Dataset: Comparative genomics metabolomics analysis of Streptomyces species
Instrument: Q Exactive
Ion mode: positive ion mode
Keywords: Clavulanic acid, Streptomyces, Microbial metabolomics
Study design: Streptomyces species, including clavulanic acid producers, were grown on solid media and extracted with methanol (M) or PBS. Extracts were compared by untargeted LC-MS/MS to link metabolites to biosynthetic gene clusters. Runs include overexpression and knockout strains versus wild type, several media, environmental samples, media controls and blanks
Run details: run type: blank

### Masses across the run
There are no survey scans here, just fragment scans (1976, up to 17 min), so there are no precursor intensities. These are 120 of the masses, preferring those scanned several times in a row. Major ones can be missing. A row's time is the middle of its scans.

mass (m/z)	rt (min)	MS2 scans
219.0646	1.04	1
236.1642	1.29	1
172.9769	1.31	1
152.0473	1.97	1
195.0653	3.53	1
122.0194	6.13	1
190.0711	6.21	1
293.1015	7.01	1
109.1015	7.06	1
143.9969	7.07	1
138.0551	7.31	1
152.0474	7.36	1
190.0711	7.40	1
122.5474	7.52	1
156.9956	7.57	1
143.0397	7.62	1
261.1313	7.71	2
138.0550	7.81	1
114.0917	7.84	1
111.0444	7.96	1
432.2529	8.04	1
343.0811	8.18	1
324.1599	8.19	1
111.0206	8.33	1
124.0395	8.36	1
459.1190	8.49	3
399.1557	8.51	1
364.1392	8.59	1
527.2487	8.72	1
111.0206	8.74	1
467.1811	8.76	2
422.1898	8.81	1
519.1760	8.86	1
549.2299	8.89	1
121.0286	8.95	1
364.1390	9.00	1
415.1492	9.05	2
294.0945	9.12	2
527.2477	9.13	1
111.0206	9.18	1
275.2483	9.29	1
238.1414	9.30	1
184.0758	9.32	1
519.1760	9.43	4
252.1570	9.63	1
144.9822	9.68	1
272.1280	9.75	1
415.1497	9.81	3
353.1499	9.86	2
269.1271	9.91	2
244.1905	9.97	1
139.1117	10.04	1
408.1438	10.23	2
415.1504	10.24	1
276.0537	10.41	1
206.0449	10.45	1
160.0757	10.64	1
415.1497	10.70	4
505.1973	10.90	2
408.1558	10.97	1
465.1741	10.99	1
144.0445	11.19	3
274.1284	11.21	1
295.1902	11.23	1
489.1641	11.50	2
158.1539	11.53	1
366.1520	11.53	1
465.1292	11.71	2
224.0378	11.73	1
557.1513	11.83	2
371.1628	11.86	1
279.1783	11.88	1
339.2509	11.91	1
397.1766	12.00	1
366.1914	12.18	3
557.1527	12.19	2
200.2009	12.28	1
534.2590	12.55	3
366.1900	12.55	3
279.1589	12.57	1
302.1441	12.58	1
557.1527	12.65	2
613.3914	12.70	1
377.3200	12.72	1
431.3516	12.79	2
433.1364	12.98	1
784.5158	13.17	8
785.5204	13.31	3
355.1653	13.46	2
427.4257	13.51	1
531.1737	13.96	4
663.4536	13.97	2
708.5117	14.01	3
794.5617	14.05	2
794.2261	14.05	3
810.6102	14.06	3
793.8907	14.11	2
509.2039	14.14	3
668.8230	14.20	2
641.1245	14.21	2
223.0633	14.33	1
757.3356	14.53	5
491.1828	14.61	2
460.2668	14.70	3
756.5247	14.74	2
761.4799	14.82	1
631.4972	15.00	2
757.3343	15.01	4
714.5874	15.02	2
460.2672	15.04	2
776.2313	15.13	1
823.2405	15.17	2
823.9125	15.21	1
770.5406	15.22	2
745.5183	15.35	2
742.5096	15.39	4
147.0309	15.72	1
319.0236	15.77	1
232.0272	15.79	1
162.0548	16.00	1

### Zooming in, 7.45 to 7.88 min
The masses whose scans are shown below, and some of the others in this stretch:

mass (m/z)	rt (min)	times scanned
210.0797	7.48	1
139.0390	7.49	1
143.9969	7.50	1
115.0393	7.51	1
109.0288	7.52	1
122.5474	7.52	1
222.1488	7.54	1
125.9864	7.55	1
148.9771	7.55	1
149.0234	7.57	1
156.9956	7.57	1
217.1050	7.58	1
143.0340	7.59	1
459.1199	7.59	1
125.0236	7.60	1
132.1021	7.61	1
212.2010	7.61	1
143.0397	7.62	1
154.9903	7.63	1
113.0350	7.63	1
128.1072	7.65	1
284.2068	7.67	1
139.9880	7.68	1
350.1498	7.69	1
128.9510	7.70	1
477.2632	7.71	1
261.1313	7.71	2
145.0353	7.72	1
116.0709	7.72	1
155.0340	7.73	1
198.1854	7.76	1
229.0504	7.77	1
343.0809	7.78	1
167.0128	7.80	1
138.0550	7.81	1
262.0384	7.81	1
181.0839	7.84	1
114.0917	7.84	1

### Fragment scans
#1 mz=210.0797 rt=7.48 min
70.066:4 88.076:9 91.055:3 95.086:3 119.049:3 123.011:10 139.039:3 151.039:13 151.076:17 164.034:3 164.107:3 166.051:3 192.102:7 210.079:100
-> Fragment formulas: 123.011 C3H7O3S+, 88.076 C4H10NO+. Best ion formula, uncertain: C7H16NO4S+.

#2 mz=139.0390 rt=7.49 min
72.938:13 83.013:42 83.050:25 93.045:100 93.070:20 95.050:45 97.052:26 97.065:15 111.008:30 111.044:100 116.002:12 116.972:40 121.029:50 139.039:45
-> Assigned ions: 121.029 C7H5O2+, 111.044 C6H7O2+, 95.050 C6H7O+, 83.013 C4H3O2+. Ion formula C7H7O3+; adduct and structure open. Confidence 0.99.

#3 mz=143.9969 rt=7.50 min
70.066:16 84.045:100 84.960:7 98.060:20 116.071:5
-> Reads as inorganic or metal-containing ion. This scan alone may not settle the call. Confidence 0.72.

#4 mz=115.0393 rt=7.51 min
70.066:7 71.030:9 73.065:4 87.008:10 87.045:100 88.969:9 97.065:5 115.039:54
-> Neutral losses: CO to 87.045, C2H4 to 87.008. C5H7O3+; most likely C5H6O3 as [M+H]+. No structure assigned. This scan alone may not settle the call. Confidence 0.72.

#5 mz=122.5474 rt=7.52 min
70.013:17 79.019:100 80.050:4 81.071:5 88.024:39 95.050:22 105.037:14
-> Unassigned.

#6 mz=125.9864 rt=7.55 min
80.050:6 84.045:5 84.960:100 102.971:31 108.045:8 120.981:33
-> Reads as calcium adduct ion (CaC3H4NO2+). Confidence 0.65.

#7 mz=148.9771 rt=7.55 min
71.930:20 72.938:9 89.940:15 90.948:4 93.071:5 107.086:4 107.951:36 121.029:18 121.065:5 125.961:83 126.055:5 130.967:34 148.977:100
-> Reads as iron adduct ion (FeC2H7NO3+). Confidence 0.97.

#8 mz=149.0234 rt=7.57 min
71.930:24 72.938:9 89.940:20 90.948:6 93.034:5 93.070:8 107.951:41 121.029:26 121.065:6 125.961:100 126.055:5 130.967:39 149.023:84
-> Reads as inorganic or metal-containing ion. Confidence 0.80.

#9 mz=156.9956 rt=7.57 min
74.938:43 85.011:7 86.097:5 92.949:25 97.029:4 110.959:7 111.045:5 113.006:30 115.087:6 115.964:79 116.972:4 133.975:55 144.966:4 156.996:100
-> Neutral losses: CO2 to 113.006.

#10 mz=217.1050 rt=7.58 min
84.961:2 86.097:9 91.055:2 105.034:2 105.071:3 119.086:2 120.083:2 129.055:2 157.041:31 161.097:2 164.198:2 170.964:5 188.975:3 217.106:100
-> By mass alone: 119.086 C9H11+, 105.071 C8H9+, 91.055 C7H7+, 86.097 C5H12N+.

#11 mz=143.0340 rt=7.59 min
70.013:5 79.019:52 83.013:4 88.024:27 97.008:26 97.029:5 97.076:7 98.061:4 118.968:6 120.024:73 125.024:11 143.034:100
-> Neutral losses: H2O to 125.024, CH2O2 + H2O to 79.019. Peaks explained: 125.024 C6H5O3+, 97.029 C5H5O2+, 79.019 C5H3O+. C6H7O4+; most likely C6H6O4 as [M+H]+. No structure assigned.

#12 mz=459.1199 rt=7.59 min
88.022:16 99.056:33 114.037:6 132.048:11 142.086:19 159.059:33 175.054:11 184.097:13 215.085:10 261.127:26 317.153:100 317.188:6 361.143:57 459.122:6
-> Assigned product ions: 361.143 C15H25N2O6S+, 317.153 C14H25N2O4S+. C15H28N2O10PS+; most likely C15H27N2O10PS as [M+H]+. No structure assigned. Confidence 0.98. Class: Carboxylic acids and derivatives.
Structure candidates for C15H27N2O10PS [M+H]+, most likely first: CC(C(=O)O)C(=O)SCCNC(=O)CCNC(=O)C(O)C(C)(C)COP(=O)(O)O, p=13% | none of these, p=87%

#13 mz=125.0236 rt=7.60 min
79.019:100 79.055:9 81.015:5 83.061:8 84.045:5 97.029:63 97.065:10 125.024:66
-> Neutral losses: CO to 97.029, CH2O2 to 79.019. Peaks explained: 97.029 C5H5O2+, 79.019 C5H3O+. Best ion formula, uncertain: C6H5O3+. Confidence 0.79.
Structure candidates, most likely first: O=C1C=CC(O)=CC1=O as [M+H]+ (in silico), p=8% | 2,5-Furandicarboxaldehyde, O=Cc1ccc(C=O)o1 as [M+H]+, p=6% | cis,cis-muconic acid, O=C(O)C=CC=CC(=O)O as [M+H-H2O]+, p=5% | 2-(5-oxofuran-2-ylidene)acetaldehyde, O=CC=C1C=CC(=O)O1 as [M+H]+, p=3% | none of these, p=78%

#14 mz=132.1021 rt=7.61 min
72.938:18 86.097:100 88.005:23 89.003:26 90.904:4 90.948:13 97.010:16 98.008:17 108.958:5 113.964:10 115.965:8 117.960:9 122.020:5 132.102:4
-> Neutral losses: CH2O2 to 86.097. C6H14NO2+; most likely C6H13NO2 as [M+H]+. No structure assigned. Much of the strong signal is not assigned to this ion.

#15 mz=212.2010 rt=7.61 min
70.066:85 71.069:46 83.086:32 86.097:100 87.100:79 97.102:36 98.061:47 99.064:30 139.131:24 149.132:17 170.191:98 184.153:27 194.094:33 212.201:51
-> Neutral losses: C2H2O to 170.191. Fragment formulas: 170.191 C11H24N+, 98.061 C5H8NO+, 97.102 C7H13+, 86.097 C5H12N+, 83.086 C6H11+, 70.066 C4H8N+. C13H26NO+; most likely C13H25NO as [M+H]+. No structure assigned. Confidence 0.76.
Structure candidates for C13H25NO [M+H]+, most likely first: N-undec-10-enylacetamide, C=CCCCCCCCCCNC(C)=O, p=45% | none of these, p=55%

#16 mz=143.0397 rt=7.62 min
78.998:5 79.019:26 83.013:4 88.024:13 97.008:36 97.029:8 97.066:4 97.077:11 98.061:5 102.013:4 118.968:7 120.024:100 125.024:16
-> By mass alone: 98.061 C5H8NO+.

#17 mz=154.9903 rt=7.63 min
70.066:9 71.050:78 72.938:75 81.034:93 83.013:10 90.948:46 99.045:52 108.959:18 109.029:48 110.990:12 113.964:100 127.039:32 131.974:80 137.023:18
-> Reads as inorganic or metal-containing ion. This scan alone may not settle the call. Confidence 0.78.

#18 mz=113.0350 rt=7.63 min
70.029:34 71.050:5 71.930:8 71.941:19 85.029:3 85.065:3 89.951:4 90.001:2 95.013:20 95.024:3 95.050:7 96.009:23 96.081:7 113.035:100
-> Neutral losses: NH3 to 96.009, HNCO to 70.029. Assigned product ions: 96.009 C4H2NO2+, 95.024 C4H3N2O+, 70.029 C3H4NO+. [M+H]+ of C4H4N2O2, probably Uracil, O=c1cc[nH]c(=O)[nH]1.

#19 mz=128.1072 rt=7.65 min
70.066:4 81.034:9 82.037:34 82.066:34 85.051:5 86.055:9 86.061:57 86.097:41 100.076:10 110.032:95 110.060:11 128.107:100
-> Neutral losses: C2H4 to 100.076, C2H2O to 86.097, C3H6 to 86.061, C2H6O to 82.066. Fragment formulas: 100.076 C5H10NO+, 86.097 C5H12N+, 86.061 C4H8NO+, 82.066 C5H8N+. C7H14NO+; most likely C7H13NO as [M+H]+. No structure assigned. Confidence 0.77.

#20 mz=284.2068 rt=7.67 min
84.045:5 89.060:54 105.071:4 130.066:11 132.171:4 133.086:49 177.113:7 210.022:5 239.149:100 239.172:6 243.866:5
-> Neutral losses: C2H7N to 239.149. Peaks explained: 239.149 C10H23O6+, 133.086 C6H13O3+, 89.060 C4H9O2+. [M+NH4]+ of C12H26O6; best candidate, uncertain: 3,6,9,12,15-Pentaoxaheptadecan-1-ol, CCOCCOCCOCCOCCOCCO. Confidence 0.52. Class: Organooxygen compounds.
Structure candidates for C12H26O6 [M+NH4]+, most likely first: 3,6,9,12,15-Pentaoxaheptadecan-1-ol, CCOCCOCCOCCOCCOCCO, p=52% | none of these, p=48%

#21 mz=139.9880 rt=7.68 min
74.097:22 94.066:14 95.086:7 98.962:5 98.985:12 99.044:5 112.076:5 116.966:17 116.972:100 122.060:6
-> Reads as inorganic or metal-containing ion. Confidence 0.80.

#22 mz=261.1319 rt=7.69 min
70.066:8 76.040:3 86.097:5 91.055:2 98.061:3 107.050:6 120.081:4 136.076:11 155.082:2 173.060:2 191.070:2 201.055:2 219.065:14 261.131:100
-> By mass alone: 136.076 C8H10NO+, 120.081 C8H10N+, 107.050 C7H7O+, 86.097 C5H12N+, 76.040 C2H6NO2+.

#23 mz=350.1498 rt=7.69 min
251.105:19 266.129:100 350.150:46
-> C20H20N3O3+; most likely C20H19N3O3 as [M+H]+. No structure assigned. Confidence 0.73. Class: Quinolines and derivatives.

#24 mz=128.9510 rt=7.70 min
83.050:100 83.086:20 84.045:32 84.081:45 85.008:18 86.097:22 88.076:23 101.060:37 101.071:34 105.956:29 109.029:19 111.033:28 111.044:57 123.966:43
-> Not annotated.

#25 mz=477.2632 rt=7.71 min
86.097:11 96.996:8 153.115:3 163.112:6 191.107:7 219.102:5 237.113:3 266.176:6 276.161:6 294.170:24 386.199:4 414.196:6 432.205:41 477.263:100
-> By mass alone: 163.112 C11H15O+, 86.097 C5H12N+.

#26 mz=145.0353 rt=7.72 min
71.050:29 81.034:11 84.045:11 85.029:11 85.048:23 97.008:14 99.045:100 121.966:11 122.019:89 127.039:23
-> Unknown.

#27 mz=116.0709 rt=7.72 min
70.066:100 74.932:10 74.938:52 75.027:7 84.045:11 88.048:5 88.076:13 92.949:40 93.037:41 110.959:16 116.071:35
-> Neutral losses: CO to 88.076, CH4O to 84.045, CH2O2 to 70.066. Peaks explained: 88.076 C4H10NO+, 70.066 C4H8N+. [M+H]+ of C5H9NO2, probably Proline, O=C(O)C1CCCN1.

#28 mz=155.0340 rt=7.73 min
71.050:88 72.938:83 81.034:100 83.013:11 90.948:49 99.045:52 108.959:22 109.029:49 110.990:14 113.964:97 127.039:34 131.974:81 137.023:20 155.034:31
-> Neutral losses: H2O to 137.023, CO to 127.039, CH2O2 to 109.029, C2H2O3 to 81.034. By mass alone: 127.039 C6H7O3+, 109.029 C6H5O2+, 99.045 C5H7O2+, 81.034 C5H5O+, 71.050 C4H7O+.

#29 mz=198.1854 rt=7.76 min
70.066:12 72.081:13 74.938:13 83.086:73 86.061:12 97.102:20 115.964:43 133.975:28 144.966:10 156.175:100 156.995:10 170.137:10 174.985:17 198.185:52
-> Neutral losses: C2H2O to 156.175. C12H24NO+; most likely C12H23NO as [M+H]+. No structure assigned. Confidence 0.83.

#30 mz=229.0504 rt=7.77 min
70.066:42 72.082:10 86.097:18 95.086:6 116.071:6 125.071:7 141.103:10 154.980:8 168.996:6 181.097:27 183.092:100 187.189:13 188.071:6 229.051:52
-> By mass alone: 125.071 C6H9N2O+, 72.082 C4H10N+.

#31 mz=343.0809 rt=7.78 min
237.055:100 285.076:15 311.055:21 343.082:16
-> Fragments: 311.055 C17H11O6+, 285.076 C16H13O5+, 237.055 C15H9O3+. Level 4: C18H14O7 | [M+H]+.

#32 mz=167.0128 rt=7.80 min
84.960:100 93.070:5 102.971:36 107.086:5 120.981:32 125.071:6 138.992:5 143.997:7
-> Reads as inorganic or metal-containing ion. Confidence 0.80.

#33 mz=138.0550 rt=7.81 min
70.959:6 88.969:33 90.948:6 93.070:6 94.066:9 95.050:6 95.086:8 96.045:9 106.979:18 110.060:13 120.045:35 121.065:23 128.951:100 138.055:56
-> Neutral losses: H2O to 120.045, CO to 110.060. Fragments: 120.045 C7H6NO+, 110.060 C6H8NO+, 96.045 C5H6NO+, 95.050 C6H7O+, 94.066 C6H8N+. Ion formula C7H8NO2+; adduct and structure open. Much of the strong signal is not assigned to this ion.

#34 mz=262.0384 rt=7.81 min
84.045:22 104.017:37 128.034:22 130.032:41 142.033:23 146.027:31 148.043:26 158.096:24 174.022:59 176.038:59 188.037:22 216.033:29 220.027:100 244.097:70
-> Neutral losses: C2H2O to 220.027, CH2O2 to 216.033, C3H2O3 to 176.038. Best ion formula, uncertain: C9H12NO6S+. Confidence 0.79.

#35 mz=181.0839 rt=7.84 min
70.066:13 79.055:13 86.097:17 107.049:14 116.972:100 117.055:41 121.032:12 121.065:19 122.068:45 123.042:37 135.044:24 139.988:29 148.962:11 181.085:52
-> By mass alone: 117.055 C5H9O3+, 107.049 C7H7O+, 70.066 C4H8N+.

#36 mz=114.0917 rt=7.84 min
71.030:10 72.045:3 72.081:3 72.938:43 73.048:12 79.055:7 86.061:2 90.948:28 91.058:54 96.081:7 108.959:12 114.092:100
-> Neutral losses: H2O to 96.081, H2O + NH3 to 79.055. Ion formula C6H12NO+; adduct and structure open. This scan alone may not settle the call. Much of the strong signal is not assigned to this ion.

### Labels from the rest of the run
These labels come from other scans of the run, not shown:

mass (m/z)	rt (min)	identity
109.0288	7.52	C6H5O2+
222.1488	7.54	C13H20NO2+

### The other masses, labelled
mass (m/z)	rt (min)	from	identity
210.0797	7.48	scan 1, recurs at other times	tentatively C7H16NO4S+ (perhaps background, or a peak's tail)
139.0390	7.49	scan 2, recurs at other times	C7H7O3+ (perhaps background, or a peak's tail)
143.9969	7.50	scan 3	probably an inorganic or metal-containing ion
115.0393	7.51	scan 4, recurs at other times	probably C5H6O3 [M+H]+ (perhaps background, or a peak's tail)
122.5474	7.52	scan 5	unlabelled
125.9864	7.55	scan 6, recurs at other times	probably a calcium adduct ion (perhaps background, or a peak's tail)
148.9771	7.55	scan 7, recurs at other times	probably an iron adduct ion (perhaps background, or a peak's tail)
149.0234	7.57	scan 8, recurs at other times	probably an inorganic or metal-containing ion (perhaps background, or a peak's tail)
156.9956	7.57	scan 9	unlabelled
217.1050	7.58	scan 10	unlabelled
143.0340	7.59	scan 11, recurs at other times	probably C6H6O4 [M+H]+ (perhaps background, or a peak's tail)
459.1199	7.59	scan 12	probably C15H27N2O10PS [M+H]+
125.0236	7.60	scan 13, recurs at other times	tentatively C6H5O3+ (perhaps background, or a peak's tail)
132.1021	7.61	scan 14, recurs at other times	probably C6H13NO2 [M+H]+ (the spectrum may be mixed) (perhaps background, or a peak's tail)
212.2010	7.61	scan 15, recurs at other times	probably C13H25NO [M+H]+ (perhaps background, or a peak's tail)
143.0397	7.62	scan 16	unlabelled
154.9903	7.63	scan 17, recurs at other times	probably an inorganic or metal-containing ion (perhaps background, or a peak's tail)
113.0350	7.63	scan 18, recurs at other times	likely Uracil, C4H4N2O2 [M+H]+ (perhaps background, or a peak's tail)
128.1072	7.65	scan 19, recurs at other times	probably C7H13NO [M+H]+ (perhaps background, or a peak's tail)
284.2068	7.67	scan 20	tentatively 3,6,9,12,15-Pentaoxaheptadecan-1-ol, C12H26O6 [M+NH4]+, usually a lab contaminant
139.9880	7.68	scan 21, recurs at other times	probably an inorganic or metal-containing ion (perhaps background, or a peak's tail)
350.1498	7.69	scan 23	probably C20H19N3O3 [M+H]+
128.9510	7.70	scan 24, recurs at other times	unlabelled (perhaps background, or a peak's tail)
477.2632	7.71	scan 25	unlabelled
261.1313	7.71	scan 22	unlabelled
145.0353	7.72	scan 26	unlabelled
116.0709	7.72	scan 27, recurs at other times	likely Proline, C5H9NO2 [M+H]+ (perhaps background, or a peak's tail)
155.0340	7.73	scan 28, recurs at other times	unlabelled (perhaps background, or a peak's tail)
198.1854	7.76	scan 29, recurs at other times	probably C12H23NO [M+H]+ (perhaps background, or a peak's tail)
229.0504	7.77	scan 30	unlabelled
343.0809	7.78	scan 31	probably C18H14O7 [M+H]+
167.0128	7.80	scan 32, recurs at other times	probably an inorganic or metal-containing ion (perhaps background, or a peak's tail)
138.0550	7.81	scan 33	probably C7H8NO2+ (the spectrum may be mixed)
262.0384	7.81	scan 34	tentatively C9H12NO6S+
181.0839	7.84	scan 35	unlabelled
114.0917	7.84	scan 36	probably C6H12NO+ (the spectrum may be mixed)